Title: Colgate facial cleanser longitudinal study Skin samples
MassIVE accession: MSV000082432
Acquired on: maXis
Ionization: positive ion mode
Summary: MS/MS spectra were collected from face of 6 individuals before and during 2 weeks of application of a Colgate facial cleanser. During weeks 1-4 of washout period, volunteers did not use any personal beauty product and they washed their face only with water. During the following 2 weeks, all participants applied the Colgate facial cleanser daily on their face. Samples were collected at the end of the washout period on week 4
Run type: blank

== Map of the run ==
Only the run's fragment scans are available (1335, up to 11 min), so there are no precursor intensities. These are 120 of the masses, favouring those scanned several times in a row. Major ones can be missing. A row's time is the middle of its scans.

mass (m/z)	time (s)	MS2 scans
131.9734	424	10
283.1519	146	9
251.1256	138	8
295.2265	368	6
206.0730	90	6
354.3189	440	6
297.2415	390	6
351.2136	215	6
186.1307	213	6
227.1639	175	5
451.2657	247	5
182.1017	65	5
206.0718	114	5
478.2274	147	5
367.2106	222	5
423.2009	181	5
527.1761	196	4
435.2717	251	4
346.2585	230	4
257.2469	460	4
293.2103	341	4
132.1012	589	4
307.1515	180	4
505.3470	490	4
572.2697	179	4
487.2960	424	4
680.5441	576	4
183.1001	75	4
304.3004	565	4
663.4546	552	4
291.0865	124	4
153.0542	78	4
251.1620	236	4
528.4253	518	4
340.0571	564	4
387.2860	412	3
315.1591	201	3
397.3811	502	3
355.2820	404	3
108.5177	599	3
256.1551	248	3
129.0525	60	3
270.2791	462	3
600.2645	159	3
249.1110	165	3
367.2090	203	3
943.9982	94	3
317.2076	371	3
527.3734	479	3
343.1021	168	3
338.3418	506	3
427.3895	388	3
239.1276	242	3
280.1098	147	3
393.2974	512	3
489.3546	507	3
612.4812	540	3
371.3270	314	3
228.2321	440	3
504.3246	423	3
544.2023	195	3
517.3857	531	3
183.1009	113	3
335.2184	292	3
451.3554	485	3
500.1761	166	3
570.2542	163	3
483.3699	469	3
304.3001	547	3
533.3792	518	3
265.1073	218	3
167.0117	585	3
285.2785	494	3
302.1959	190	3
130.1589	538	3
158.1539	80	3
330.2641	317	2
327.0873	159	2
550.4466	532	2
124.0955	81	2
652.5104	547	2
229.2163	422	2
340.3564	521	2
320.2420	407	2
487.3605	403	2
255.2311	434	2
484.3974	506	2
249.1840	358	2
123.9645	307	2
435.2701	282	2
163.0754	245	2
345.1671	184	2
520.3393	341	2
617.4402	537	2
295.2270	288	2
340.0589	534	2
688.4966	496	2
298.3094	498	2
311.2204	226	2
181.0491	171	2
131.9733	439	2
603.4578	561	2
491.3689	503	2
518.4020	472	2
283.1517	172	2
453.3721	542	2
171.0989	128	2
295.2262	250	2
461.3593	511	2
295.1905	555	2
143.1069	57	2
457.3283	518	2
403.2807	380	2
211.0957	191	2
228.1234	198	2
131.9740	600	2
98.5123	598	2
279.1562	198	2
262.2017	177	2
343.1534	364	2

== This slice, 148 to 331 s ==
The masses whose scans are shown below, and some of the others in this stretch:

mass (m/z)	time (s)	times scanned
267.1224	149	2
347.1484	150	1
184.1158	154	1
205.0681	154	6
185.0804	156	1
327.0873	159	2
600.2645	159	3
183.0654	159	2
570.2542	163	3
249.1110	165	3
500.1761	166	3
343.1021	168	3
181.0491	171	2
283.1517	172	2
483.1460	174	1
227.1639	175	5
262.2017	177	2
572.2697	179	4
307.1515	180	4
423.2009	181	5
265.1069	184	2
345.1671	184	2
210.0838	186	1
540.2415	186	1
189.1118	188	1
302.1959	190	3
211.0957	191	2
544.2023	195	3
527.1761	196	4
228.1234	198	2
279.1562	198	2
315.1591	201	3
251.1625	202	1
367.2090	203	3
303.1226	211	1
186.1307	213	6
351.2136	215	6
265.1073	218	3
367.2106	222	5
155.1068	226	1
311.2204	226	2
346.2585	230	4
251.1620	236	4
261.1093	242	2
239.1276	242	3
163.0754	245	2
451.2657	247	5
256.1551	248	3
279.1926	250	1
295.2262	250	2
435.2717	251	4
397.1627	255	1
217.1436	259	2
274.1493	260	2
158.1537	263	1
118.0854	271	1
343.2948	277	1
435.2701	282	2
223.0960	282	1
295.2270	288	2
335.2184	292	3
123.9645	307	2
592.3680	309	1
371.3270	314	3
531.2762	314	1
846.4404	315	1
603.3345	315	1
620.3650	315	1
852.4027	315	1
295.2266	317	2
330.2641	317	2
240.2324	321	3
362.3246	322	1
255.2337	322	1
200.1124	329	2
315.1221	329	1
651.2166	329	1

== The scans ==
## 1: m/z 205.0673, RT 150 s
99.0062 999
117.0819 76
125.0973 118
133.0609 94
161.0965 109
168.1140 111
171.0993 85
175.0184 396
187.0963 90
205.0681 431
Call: Likely formula C6H14O6 ([M+Na]+, ion C6H14NaO6+). Another ion of the same compound would help confirm this. Estimated probability 0.85.

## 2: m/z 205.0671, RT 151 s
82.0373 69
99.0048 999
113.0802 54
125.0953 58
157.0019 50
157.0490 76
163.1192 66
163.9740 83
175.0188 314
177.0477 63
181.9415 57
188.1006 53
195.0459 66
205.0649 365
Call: Likely formula C6H14O6 ([M+Na]+, ion C6H14NaO6+). Another ion of the same compound would help confirm this. Estimated probability 0.82.
Annotated peaks:
  m/z 99.0048 C2H4NaO3+

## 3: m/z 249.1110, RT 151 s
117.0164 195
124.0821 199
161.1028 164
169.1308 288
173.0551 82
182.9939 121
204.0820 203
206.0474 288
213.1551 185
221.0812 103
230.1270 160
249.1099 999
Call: The ion is C14H17O4+. A better scan would help confirm this.

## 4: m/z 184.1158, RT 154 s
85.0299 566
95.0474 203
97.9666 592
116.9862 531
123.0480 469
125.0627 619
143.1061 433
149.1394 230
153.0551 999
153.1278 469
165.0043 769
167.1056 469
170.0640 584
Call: No confident formula. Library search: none.

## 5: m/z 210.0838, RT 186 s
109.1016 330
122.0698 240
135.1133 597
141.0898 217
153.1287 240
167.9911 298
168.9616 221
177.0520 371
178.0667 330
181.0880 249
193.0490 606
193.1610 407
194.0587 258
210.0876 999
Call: Best ion formula, uncertain: C11H13O4+. What was isolated is the M+1 isotope of that ion.

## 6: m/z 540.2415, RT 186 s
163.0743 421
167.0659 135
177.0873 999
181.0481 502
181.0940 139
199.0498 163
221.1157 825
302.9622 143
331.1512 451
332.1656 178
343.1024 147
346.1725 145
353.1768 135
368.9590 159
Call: Best ion formula, uncertain: C26H38NO11+. Estimated probability 0.50.
Annotated peaks:
  m/z 163.0743 C10H11O2+
  m/z 181.0481 C9H9O4+
  m/z 221.1157 C13H17O3+
  m/z 331.1512 C19H23O5+
  m/z 343.1024 C15H19O9+
  m/z 346.1725 C12H28NO10+

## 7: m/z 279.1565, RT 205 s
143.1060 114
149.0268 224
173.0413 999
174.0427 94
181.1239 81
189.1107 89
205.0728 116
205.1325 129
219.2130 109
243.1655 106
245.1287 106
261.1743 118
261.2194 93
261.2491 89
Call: Best ion formula, uncertain: C16H23O4+. The call may need more than this one scan. Some main peaks are unassigned, so the spectrum may be mixed.

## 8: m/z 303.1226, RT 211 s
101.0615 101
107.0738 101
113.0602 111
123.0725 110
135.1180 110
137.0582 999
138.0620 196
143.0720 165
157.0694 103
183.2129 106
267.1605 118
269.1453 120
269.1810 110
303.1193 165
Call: Best ion formula, uncertain: C17H19O5+.

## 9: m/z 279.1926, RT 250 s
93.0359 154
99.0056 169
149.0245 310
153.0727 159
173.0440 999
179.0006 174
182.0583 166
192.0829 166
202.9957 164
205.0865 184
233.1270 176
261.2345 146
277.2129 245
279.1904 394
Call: Best ion formula, uncertain: C20H24N+. What was isolated is the M+1 isotope of that ion.

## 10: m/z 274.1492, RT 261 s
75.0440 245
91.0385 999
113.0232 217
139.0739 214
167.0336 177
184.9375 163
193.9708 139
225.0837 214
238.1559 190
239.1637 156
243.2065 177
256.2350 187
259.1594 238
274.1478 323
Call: Small ions: 113.0232 C5H5O3+, 75.0440 C3H7O2+. No confident formula. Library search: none.

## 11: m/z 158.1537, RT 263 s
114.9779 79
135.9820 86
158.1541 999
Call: The ion is C9H20NO+. A better scan would help confirm this.

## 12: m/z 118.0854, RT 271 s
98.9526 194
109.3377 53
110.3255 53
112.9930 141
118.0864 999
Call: Best ion formula, uncertain: C5H12NO2+. A better scan would help confirm this.

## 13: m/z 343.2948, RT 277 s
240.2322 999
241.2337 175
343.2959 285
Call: The ion is C19H39N2O3+. Estimated probability 1.00. Likely class: Carboxylic acids and derivatives.
Annotated peaks:
  m/z 240.2322 C15H30NO+
  m/z 343.2959 C19H39N2O3+ (precursor)

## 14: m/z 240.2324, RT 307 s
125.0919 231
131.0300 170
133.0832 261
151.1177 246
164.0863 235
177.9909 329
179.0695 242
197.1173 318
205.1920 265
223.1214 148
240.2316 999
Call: Best ion formula, uncertain: C15H30NO+. A better scan would help confirm this. Some main peaks are unassigned, so the spectrum may be mixed.

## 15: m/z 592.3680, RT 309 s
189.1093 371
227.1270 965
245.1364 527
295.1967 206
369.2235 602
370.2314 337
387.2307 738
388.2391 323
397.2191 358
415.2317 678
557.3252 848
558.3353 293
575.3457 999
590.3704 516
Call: The ion is C29H54NO11+. A better scan would help confirm this.

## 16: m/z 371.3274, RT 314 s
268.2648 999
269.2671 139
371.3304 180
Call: Best ion formula, uncertain: C21H43N2O3+. Estimated probability 0.64.
Annotated peaks:
  m/z 268.2648 C17H34NO+
  m/z 371.3304 C21H43N2O3+ (precursor)

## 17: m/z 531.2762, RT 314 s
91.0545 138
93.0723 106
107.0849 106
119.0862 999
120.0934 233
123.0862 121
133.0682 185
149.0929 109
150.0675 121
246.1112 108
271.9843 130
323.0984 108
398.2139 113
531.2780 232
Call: Small ions: 119.0862 C9H11+, 91.0545 C7H7+. No confident formula. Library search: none.

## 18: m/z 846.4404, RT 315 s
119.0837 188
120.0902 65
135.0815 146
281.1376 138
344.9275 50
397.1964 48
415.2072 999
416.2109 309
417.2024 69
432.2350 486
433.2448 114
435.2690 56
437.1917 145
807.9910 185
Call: Likely formula C24H30O6 ([2M+NH4]+, ion C48H64NO12+). Another ion of the same compound would help confirm this. Estimated probability 0.84.
Annotated peaks:
  m/z 135.0815 C9H11O+
  m/z 281.1376 C15H21O5+
  m/z 397.1964 C31H25+
  m/z 415.2072 C31H27O+
  m/z 417.2024 C27H29O4+
  m/z 433.2448 C21H37O9+
  m/z 435.2690 C32H35O+

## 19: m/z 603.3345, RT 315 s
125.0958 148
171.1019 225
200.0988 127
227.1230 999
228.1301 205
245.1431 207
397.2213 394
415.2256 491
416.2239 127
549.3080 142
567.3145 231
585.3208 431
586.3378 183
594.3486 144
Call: The ion is C30H51O12+. A better scan would help confirm this. Some main peaks are unassigned, so the spectrum may be mixed.

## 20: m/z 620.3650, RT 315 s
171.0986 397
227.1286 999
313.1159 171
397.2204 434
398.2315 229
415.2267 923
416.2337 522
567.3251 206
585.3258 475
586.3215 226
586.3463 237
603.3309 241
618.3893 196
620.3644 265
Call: The ion is C30H54NO12+. A better scan would help confirm this.

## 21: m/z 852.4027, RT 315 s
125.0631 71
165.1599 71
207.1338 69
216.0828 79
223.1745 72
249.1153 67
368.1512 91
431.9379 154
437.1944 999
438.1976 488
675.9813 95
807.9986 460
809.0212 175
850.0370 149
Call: Best ion formula, uncertain: C48H60NaO12+. What was isolated is the M+1 isotope of that ion. Estimated probability 0.72.

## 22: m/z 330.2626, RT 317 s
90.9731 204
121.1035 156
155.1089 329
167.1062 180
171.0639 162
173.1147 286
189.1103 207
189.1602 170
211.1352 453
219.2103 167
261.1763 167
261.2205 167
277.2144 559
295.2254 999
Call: Best ion formula, uncertain: C18H36NO4+.

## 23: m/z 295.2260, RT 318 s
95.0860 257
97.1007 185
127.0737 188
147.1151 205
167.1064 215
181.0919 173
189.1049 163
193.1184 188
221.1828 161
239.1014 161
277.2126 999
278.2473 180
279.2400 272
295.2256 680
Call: The ion is C18H31O3+.

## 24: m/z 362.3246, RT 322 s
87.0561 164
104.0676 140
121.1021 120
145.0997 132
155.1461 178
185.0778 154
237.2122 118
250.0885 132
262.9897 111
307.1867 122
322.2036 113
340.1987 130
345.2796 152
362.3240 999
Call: Best ion formula, uncertain: C20H44NO4+. A better scan would help confirm this. Some main peaks are unassigned, so the spectrum may be mixed.

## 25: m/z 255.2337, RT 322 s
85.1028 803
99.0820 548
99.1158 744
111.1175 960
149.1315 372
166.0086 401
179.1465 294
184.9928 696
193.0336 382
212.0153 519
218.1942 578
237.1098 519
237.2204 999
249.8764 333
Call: The ion is C16H31O2+. A better scan would help confirm this. Some main peaks are unassigned, so the spectrum may be mixed.

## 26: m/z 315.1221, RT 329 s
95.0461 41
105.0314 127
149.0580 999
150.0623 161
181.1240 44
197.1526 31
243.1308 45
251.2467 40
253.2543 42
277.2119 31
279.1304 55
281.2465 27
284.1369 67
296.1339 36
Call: The ion is C18H19O5+. A better scan would help confirm this. Some main peaks are unassigned, so the spectrum may be mixed.

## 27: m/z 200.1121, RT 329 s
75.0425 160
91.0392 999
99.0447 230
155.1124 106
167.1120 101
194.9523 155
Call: Likely formula C6H14O6 ([M+NH4]+, ion C6H18NO6+). A better scan would help confirm this. Estimated probability 0.91.
Annotated peaks:
  m/z 91.0392 C3H7O3+
  m/z 99.0447 C5H7O2+
Candidates for C6H14O6 [M+NH4]+, with the chance of each:
  dimethoxymethylperoxy(dimethoxy)methane, COC(OC)OOC(OC)OC (0.14)
  2-hydroperoxy-2-(2-hydroperoxypropan-2-ylperoxy)propane, CC(C)(OO)OOC(C)(C)OO (0.11)
  not listed (0.75)

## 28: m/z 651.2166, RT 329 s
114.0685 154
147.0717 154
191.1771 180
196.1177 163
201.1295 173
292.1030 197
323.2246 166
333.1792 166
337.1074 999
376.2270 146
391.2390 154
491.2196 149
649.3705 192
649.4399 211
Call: Best ion formula, uncertain: C36H36NaO10+. A better scan would help confirm this.

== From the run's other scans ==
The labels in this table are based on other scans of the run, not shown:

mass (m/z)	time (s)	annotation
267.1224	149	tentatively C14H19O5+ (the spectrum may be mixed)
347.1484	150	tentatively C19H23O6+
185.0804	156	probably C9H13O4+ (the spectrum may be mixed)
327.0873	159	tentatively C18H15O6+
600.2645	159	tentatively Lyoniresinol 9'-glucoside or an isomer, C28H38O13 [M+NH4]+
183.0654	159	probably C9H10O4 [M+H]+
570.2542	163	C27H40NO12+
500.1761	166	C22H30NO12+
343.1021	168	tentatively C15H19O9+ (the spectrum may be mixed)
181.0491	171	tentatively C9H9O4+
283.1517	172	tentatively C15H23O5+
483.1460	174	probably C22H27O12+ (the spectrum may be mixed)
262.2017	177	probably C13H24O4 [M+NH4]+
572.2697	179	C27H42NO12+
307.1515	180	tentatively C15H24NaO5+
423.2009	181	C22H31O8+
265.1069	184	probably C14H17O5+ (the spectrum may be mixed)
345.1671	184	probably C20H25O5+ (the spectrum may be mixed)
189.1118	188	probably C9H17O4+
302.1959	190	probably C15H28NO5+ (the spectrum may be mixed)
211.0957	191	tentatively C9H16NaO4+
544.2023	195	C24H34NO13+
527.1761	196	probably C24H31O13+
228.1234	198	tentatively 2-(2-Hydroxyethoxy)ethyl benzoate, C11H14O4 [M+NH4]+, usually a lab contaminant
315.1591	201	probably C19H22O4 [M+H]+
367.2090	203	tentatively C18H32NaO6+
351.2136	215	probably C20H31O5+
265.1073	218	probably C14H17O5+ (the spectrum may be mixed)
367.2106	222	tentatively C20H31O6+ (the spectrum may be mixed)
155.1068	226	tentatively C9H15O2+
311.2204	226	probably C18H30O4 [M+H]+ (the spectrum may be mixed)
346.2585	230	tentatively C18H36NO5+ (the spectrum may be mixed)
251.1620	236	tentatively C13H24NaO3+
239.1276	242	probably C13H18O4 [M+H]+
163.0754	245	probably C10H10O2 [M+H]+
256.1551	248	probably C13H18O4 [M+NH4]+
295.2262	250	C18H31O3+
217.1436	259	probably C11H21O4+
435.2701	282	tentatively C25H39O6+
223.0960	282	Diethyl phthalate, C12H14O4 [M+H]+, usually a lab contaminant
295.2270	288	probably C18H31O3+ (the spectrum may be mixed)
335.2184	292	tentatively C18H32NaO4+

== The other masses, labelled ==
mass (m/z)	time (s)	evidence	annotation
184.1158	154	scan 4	no label
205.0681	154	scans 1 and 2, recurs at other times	probably C6H14O6 [M+Na]+ (perhaps background, or a peak's tail)
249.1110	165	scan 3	probably C14H17O4+
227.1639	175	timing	probably [M+H-H2O]+ of the molecule that gives 262.2017 (C13H24O4)
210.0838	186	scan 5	perhaps an isotope peak of C11H13O4+
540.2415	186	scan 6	tentatively C26H38NO11+
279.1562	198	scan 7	tentatively C16H23O4+ (the spectrum may be mixed)
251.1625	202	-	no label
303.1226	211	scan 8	tentatively C17H19O5+
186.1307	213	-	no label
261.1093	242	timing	probably [M+Na]+ of the molecule that gives 239.1276 (C13H18O4)
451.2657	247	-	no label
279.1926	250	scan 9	perhaps an isotope peak of C20H24N+
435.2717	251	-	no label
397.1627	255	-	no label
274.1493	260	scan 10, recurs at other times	no label (perhaps background, or a peak's tail)
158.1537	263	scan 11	probably C9H20NO+
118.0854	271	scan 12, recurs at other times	tentatively C5H12NO2+ (perhaps background, or a peak's tail)
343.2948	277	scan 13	C19H39N2O3+
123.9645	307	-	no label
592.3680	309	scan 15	probably C29H54NO11+
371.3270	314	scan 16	tentatively C21H43N2O3+
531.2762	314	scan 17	no label
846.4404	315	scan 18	probably C24H30O6 [2M+NH4]+
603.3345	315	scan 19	probably C30H51O12+ (the spectrum may be mixed)
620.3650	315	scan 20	probably C30H54NO12+
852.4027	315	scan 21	perhaps an isotope peak of C48H60NaO12+
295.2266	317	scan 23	probably C18H31O3+
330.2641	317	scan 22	tentatively C18H36NO4+
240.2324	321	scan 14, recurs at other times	tentatively C15H30NO+ (the spectrum may be mixed) (perhaps background, or a peak's tail)
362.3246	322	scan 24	tentatively C20H44NO4+ (the spectrum may be mixed)
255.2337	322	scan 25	probably C16H31O2+ (the spectrum may be mixed)
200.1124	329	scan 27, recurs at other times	probably C6H14O6 [M+NH4]+ (perhaps background, or a peak's tail)
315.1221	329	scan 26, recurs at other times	probably C18H19O5+ (the spectrum may be mixed) (perhaps background, or a peak's tail)
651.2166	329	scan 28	tentatively C36H36NaO10+

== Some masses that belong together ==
- At 177 s, 2 masses probably come from one molecule, C13H24O4: 262.2017 [M+NH4]+ and 227.1639 [M+H-H2O]+.
- At 242 s, 2 masses probably come from one molecule, C13H18O4: 239.1276 [M+H]+ and 261.1093 [M+Na]+.